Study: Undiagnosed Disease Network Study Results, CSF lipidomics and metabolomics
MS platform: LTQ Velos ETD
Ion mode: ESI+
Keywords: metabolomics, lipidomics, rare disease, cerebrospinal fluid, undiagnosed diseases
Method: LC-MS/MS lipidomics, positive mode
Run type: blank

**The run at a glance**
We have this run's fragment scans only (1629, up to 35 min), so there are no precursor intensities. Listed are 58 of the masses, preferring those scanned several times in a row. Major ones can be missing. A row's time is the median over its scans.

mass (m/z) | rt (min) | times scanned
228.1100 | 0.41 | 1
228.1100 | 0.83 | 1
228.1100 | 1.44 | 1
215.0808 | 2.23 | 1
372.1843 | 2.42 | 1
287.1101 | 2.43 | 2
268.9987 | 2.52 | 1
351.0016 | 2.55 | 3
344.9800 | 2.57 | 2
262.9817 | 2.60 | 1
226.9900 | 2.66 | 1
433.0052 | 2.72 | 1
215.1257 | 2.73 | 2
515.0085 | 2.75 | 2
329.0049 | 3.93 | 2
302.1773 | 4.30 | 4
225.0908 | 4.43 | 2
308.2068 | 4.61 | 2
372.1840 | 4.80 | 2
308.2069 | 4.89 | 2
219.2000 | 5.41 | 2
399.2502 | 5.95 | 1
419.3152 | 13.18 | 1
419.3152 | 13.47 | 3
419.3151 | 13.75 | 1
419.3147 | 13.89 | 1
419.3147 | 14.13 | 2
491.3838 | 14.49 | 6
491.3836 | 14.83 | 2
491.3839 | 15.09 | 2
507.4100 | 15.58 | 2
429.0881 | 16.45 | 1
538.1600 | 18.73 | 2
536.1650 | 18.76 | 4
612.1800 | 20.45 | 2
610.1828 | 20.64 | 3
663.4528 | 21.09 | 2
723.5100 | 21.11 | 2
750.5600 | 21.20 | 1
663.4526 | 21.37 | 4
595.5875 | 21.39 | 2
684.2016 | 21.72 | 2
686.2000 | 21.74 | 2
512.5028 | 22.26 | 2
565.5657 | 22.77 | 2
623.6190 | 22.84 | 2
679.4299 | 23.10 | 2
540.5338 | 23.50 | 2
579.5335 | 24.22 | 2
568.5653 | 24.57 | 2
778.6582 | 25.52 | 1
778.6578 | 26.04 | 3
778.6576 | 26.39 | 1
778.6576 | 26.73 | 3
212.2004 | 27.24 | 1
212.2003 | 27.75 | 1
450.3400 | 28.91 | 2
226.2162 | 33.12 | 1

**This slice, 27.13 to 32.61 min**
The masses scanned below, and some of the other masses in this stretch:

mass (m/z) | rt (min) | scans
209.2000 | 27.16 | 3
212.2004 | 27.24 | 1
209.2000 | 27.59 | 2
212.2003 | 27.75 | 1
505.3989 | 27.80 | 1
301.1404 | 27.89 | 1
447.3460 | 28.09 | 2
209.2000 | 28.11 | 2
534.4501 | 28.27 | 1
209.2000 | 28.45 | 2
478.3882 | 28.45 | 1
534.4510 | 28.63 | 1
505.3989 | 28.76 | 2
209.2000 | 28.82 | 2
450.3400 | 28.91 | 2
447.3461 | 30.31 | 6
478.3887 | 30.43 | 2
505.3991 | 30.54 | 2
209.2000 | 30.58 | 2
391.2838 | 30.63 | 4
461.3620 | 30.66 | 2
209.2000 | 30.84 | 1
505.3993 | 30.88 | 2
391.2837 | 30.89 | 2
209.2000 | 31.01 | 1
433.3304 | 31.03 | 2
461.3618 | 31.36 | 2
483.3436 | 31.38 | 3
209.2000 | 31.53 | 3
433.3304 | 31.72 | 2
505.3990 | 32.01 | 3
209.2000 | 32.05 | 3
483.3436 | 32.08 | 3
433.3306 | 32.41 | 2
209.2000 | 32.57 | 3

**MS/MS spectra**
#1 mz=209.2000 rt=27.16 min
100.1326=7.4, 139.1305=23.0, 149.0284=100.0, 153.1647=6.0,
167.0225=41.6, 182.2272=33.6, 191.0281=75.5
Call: Composition C13H25N2+; not identified further. This scan alone may not settle the call. Some main peaks are unassigned, so the spectrum may be mixed.

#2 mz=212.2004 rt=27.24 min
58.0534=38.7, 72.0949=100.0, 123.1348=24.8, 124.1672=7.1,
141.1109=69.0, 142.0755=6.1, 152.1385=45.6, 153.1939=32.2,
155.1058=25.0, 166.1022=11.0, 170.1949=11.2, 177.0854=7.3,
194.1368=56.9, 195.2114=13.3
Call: Tentative composition C13H26NO+. This scan alone may not settle the call. Some main peaks are unassigned, so the spectrum may be mixed.

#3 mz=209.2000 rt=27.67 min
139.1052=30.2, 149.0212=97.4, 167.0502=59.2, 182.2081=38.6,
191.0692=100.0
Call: Tentative composition C13H25N2+. This scan alone may not settle the call. Some main peaks are unassigned, so the spectrum may be mixed.

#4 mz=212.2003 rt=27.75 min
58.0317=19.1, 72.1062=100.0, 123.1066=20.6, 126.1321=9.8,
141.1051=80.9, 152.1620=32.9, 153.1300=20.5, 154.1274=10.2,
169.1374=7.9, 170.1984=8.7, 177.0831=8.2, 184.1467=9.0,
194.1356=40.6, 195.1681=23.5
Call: Tentative composition C13H26NO+. This scan alone may not settle the call. Some main peaks are unassigned, so the spectrum may be mixed.

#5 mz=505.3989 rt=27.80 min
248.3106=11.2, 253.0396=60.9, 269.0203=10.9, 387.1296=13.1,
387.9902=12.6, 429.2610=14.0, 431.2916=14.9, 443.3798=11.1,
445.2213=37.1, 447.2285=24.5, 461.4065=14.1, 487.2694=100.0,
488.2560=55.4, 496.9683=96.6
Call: Tentative composition C30H53N2O4+. This scan alone may not settle the call.

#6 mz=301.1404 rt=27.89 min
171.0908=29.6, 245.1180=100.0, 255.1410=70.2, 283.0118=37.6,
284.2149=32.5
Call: Tentative composition C16H22NaO4+. This scan alone may not settle the call.

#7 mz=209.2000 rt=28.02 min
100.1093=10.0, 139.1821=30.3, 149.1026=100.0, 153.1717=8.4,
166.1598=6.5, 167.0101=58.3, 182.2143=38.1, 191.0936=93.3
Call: Composition C13H25N2+; not identified further. This scan alone may not settle the call. Some main peaks are unassigned, so the spectrum may be mixed.

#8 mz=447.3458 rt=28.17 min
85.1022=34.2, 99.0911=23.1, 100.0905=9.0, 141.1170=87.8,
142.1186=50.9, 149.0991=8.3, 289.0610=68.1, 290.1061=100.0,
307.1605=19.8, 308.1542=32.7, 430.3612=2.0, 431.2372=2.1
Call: Tentative composition C28H47O4+. This scan alone may not settle the call. Some main peaks are unassigned, so the spectrum may be mixed.

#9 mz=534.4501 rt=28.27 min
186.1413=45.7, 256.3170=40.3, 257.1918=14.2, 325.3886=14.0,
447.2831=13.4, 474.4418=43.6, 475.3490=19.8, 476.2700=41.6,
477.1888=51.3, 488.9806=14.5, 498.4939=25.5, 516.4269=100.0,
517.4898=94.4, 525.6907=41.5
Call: Tentative composition C33H60NO4+. This scan alone may not settle the call.

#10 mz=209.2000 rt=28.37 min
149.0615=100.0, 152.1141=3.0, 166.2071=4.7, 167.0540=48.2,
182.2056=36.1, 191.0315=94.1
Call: Tentative composition C13H25N2+. This scan alone may not settle the call. Some main peaks are unassigned, so the spectrum may be mixed.

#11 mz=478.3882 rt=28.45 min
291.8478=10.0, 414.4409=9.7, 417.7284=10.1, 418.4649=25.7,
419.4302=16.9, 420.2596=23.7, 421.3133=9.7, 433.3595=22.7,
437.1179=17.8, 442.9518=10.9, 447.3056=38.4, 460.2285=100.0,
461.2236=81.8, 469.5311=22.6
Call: Tentative composition C29H52NO4+. This scan alone may not settle the call. Some main peaks are unassigned, so the spectrum may be mixed.

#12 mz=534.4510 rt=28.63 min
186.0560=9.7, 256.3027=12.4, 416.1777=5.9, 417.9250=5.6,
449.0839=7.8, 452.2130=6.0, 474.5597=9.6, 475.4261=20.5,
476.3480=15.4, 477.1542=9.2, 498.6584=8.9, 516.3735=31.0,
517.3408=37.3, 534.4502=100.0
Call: Tentative composition C33H60NO4+. This scan alone may not settle the call.

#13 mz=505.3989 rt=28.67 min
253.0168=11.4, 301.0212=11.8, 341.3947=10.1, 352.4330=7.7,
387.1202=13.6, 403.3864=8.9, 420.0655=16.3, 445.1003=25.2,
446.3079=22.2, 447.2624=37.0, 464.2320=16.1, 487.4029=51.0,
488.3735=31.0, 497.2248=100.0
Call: Tentative composition C30H53N2O4+. This scan alone may not settle the call. Some main peaks are unassigned, so the spectrum may be mixed.

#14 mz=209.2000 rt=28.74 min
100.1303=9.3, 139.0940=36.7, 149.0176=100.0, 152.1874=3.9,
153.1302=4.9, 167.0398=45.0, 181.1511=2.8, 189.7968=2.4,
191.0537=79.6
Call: Reads as siloxane background ion. This scan alone may not settle the call. Estimated probability 0.92.

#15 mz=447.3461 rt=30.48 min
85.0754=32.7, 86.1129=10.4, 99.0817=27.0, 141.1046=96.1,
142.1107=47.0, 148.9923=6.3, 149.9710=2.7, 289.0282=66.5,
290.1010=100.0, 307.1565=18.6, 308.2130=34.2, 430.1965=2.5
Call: Tentative composition C28H47O4+. This scan alone may not settle the call. Some main peaks are unassigned, so the spectrum may be mixed.

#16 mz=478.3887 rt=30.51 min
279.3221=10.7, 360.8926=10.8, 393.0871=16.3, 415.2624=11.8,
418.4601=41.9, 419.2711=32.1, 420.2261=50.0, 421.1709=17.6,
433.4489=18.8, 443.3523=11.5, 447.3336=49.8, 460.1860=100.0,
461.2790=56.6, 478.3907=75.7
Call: Tentative composition C29H52NO4+. This scan alone may not settle the call. Some main peaks are unassigned, so the spectrum may be mixed.

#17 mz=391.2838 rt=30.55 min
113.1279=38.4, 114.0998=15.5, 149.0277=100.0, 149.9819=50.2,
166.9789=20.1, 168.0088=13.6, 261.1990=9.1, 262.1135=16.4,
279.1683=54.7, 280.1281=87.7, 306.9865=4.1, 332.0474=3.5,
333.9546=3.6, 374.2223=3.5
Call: Tentative composition C24H39O4+. Some main peaks are unassigned, so the spectrum may be mixed.

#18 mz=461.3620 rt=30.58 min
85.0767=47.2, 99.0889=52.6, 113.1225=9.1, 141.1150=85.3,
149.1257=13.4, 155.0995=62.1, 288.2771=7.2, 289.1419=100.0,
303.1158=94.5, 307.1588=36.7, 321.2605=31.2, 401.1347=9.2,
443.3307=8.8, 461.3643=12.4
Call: Tentative composition C29H49O4+. This ion alone may not settle the call. Some main peaks are unassigned, so the spectrum may be mixed.

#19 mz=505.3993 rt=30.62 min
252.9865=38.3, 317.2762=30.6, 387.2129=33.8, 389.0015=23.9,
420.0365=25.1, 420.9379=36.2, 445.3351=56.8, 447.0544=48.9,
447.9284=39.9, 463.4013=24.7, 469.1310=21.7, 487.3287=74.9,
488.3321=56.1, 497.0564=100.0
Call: Tentative composition C30H53N2O4+. This scan alone may not settle the call. Some main peaks are unassigned, so the spectrum may be mixed.

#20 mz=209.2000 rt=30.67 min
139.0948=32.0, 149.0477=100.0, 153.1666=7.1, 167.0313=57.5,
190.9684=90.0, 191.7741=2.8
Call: Reads as siloxane background ion. This scan alone may not settle the call. Estimated probability 0.93.

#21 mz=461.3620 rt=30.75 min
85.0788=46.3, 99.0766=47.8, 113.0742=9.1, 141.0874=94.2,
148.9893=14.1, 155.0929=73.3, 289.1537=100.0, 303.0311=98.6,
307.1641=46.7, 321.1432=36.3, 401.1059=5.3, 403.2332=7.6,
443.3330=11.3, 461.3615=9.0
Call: Tentative composition C29H49O4+. This ion alone may not settle the call. Some main peaks are unassigned, so the spectrum may be mixed.

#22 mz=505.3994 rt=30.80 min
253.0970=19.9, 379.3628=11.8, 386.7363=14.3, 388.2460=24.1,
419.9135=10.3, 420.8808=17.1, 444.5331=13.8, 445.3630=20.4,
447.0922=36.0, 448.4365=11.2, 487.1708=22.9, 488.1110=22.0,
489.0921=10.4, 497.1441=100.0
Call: Tentative composition C30H53N2O4+. This scan alone may not settle the call. Some main peaks are unassigned, so the spectrum may be mixed.

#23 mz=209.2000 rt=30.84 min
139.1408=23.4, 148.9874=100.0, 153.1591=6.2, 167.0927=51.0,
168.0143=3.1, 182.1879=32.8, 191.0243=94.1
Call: Reads as siloxane background ion. This scan alone may not settle the call. Estimated probability 0.87.

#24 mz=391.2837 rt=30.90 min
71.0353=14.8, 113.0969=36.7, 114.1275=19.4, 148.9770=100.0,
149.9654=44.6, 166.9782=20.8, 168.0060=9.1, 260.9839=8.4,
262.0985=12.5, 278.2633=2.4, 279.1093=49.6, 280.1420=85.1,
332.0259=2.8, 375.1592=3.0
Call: Tentative composition C24H39O4+. This scan alone may not settle the call. Some main peaks are unassigned, so the spectrum may be mixed.

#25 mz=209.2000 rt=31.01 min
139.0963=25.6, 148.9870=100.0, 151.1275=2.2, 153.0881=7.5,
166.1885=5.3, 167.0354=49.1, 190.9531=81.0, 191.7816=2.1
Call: Reads as siloxane background ion. This scan alone may not settle the call. Estimated probability 0.91.

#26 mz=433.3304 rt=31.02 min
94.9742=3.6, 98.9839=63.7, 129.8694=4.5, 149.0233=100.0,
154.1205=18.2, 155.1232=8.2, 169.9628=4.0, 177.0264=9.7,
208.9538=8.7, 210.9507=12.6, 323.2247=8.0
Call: Tentative composition C27H45O4+. Estimated probability 0.58.
Candidates for C27H44O4 [M+H]+, with the chance of each:
- 2-O-decyl 1-O-nonyl benzene-1,2-dicarboxylate, CCCCCCCCCCOC(=O)c1ccccc1C(=O)OCCCCCCCCC (0.16)
- none of these (0.84)
Peak formulas, by exact mass:
- 323.2247 C19H31O4+
- 149.0233 C8H5O3+

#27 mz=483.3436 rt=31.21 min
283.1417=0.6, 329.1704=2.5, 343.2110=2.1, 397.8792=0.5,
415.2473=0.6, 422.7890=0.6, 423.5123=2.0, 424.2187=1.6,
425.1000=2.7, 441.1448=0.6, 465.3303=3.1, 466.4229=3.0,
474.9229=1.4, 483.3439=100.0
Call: Tentative composition C29H48NaO4+. This ion alone may not settle the call.

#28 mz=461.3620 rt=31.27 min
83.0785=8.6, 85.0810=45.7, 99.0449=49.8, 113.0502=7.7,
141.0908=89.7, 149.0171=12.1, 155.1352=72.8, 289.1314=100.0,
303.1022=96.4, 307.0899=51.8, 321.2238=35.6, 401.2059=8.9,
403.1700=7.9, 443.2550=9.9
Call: Tentative composition C29H49O4+. This ion alone may not settle the call. Some main peaks are unassigned, so the spectrum may be mixed.

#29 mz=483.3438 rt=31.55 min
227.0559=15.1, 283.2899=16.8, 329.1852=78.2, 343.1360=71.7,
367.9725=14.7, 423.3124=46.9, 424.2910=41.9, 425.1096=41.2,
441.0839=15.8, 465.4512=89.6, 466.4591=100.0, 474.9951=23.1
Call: Tentative composition C29H48NaO4+. This ion alone may not settle the call.

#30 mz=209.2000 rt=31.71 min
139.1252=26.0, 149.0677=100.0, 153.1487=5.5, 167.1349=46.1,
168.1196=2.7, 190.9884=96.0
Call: Tentative composition C13H25N2+. This scan alone may not settle the call. Some main peaks are unassigned, so the spectrum may be mixed.

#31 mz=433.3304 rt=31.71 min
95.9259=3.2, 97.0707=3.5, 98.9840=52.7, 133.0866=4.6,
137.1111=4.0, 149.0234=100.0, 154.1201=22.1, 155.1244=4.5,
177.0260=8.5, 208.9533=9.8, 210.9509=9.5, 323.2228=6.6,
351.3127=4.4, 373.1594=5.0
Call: Tentative composition C27H45O4+. Estimated probability 0.58.
Candidates for C27H44O4 [M+H]+, with the chance of each:
- 2-O-decyl 1-O-nonyl benzene-1,2-dicarboxylate, CCCCCCCCCCOC(=O)c1ccccc1C(=O)OCCCCCCCCC (0.16)
- none of these (0.84)
Peak formulas, by exact mass:
- 323.2228 C19H31O4+
- 149.0234 C8H5O3+

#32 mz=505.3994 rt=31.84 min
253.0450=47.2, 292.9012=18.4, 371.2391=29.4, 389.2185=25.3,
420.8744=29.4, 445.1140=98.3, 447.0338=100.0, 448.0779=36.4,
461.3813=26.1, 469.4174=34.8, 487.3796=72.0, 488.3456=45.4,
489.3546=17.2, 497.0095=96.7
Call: Tentative composition C30H53N2O4+. This scan alone may not settle the call. Some main peaks are unassigned, so the spectrum may be mixed.

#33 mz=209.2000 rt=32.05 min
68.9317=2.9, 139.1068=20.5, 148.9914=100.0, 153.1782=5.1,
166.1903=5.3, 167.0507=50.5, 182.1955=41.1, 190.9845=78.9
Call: Tentative composition C13H25N2+. This scan alone may not settle the call. Some main peaks are unassigned, so the spectrum may be mixed.

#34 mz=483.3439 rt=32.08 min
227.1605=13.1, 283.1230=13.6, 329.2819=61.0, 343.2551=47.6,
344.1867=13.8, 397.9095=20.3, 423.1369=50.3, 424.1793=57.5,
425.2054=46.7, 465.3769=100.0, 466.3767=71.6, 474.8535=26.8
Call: Tentative composition C29H48NaO4+. This ion alone may not settle the call.

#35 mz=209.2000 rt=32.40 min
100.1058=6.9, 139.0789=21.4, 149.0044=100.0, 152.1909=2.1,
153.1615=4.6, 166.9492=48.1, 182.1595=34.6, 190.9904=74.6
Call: Tentative composition C13H25N2+. This scan alone may not settle the call. Some main peaks are unassigned, so the spectrum may be mixed.

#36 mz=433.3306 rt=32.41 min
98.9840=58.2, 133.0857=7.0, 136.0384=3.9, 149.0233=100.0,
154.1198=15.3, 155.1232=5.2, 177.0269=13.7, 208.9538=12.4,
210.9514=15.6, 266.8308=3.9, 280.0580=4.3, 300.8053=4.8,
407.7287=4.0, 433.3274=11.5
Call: Tentative composition C27H45O4+.

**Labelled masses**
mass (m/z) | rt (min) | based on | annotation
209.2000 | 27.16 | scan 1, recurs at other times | probably C13H25N2+ (the spectrum may be mixed) (perhaps background, or a peak's tail)
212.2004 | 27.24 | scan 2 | tentatively C13H26NO+ (the spectrum may be mixed)
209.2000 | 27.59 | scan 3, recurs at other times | tentatively C13H25N2+ (the spectrum may be mixed) (perhaps background, or a peak's tail)
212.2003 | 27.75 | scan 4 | tentatively C13H26NO+ (the spectrum may be mixed)
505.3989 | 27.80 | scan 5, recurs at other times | tentatively C30H53N2O4+ (perhaps background, or a peak's tail)
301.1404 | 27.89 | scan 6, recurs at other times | tentatively C16H22NaO4+ (perhaps background, or a peak's tail)
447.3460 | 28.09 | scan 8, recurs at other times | tentatively C28H47O4+ (the spectrum may be mixed) (perhaps background, or a peak's tail)
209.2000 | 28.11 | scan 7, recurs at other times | probably C13H25N2+ (the spectrum may be mixed) (perhaps background, or a peak's tail)
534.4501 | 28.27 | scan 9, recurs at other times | tentatively C33H60NO4+ (perhaps background, or a peak's tail)
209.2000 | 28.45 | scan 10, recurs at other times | tentatively C13H25N2+ (the spectrum may be mixed) (perhaps background, or a peak's tail)
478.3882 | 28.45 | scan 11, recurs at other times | tentatively C29H52NO4+ (the spectrum may be mixed) (perhaps background, or a peak's tail)
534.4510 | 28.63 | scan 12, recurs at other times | tentatively C33H60NO4+ (perhaps background, or a peak's tail)
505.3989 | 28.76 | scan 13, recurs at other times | tentatively C30H53N2O4+ (the spectrum may be mixed) (perhaps background, or a peak's tail)
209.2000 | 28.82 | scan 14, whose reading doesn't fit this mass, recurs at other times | unlabelled (perhaps background, or a peak's tail)
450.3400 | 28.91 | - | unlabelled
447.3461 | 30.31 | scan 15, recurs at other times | tentatively C28H47O4+ (the spectrum may be mixed) (perhaps background, or a peak's tail)
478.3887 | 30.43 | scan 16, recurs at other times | tentatively C29H52NO4+ (the spectrum may be mixed) (perhaps background, or a peak's tail)
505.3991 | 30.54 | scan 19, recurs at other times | tentatively C30H53N2O4+ (the spectrum may be mixed) (perhaps background, or a peak's tail)
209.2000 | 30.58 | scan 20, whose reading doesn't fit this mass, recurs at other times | unlabelled (perhaps background, or a peak's tail)
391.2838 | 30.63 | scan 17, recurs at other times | tentatively C24H39O4+ (the spectrum may be mixed) (perhaps background, or a peak's tail)
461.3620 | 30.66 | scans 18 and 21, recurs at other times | tentatively C29H49O4+ (the spectrum may be mixed) (perhaps background, or a peak's tail)
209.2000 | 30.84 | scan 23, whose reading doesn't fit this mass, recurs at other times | unlabelled (perhaps background, or a peak's tail)
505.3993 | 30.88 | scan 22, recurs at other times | tentatively C30H53N2O4+ (the spectrum may be mixed) (perhaps background, or a peak's tail)
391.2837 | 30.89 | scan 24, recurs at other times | tentatively C24H39O4+ (the spectrum may be mixed) (perhaps background, or a peak's tail)
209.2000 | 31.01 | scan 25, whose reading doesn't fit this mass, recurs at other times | unlabelled (perhaps background, or a peak's tail)
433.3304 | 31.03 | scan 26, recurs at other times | tentatively C27H45O4+ (perhaps background, or a peak's tail)
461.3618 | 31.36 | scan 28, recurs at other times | tentatively C29H49O4+ (the spectrum may be mixed) (perhaps background, or a peak's tail)
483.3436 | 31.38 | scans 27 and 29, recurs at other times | tentatively C29H48NaO4+ (perhaps background, or a peak's tail)
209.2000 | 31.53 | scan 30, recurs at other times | tentatively C13H25N2+ (the spectrum may be mixed) (perhaps background, or a peak's tail)
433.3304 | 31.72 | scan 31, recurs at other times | tentatively C27H45O4+ (perhaps background, or a peak's tail)
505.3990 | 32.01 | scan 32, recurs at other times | tentatively C30H53N2O4+ (the spectrum may be mixed) (perhaps background, or a peak's tail)
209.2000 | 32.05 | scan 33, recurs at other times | tentatively C13H25N2+ (the spectrum may be mixed) (perhaps background, or a peak's tail)
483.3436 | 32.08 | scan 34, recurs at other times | tentatively C29H48NaO4+ (perhaps background, or a peak's tail)
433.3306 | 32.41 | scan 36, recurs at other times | tentatively C27H45O4+ (perhaps background, or a peak's tail)
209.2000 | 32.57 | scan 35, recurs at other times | tentatively C13H25N2+ (the spectrum may be mixed) (perhaps background, or a peak's tail)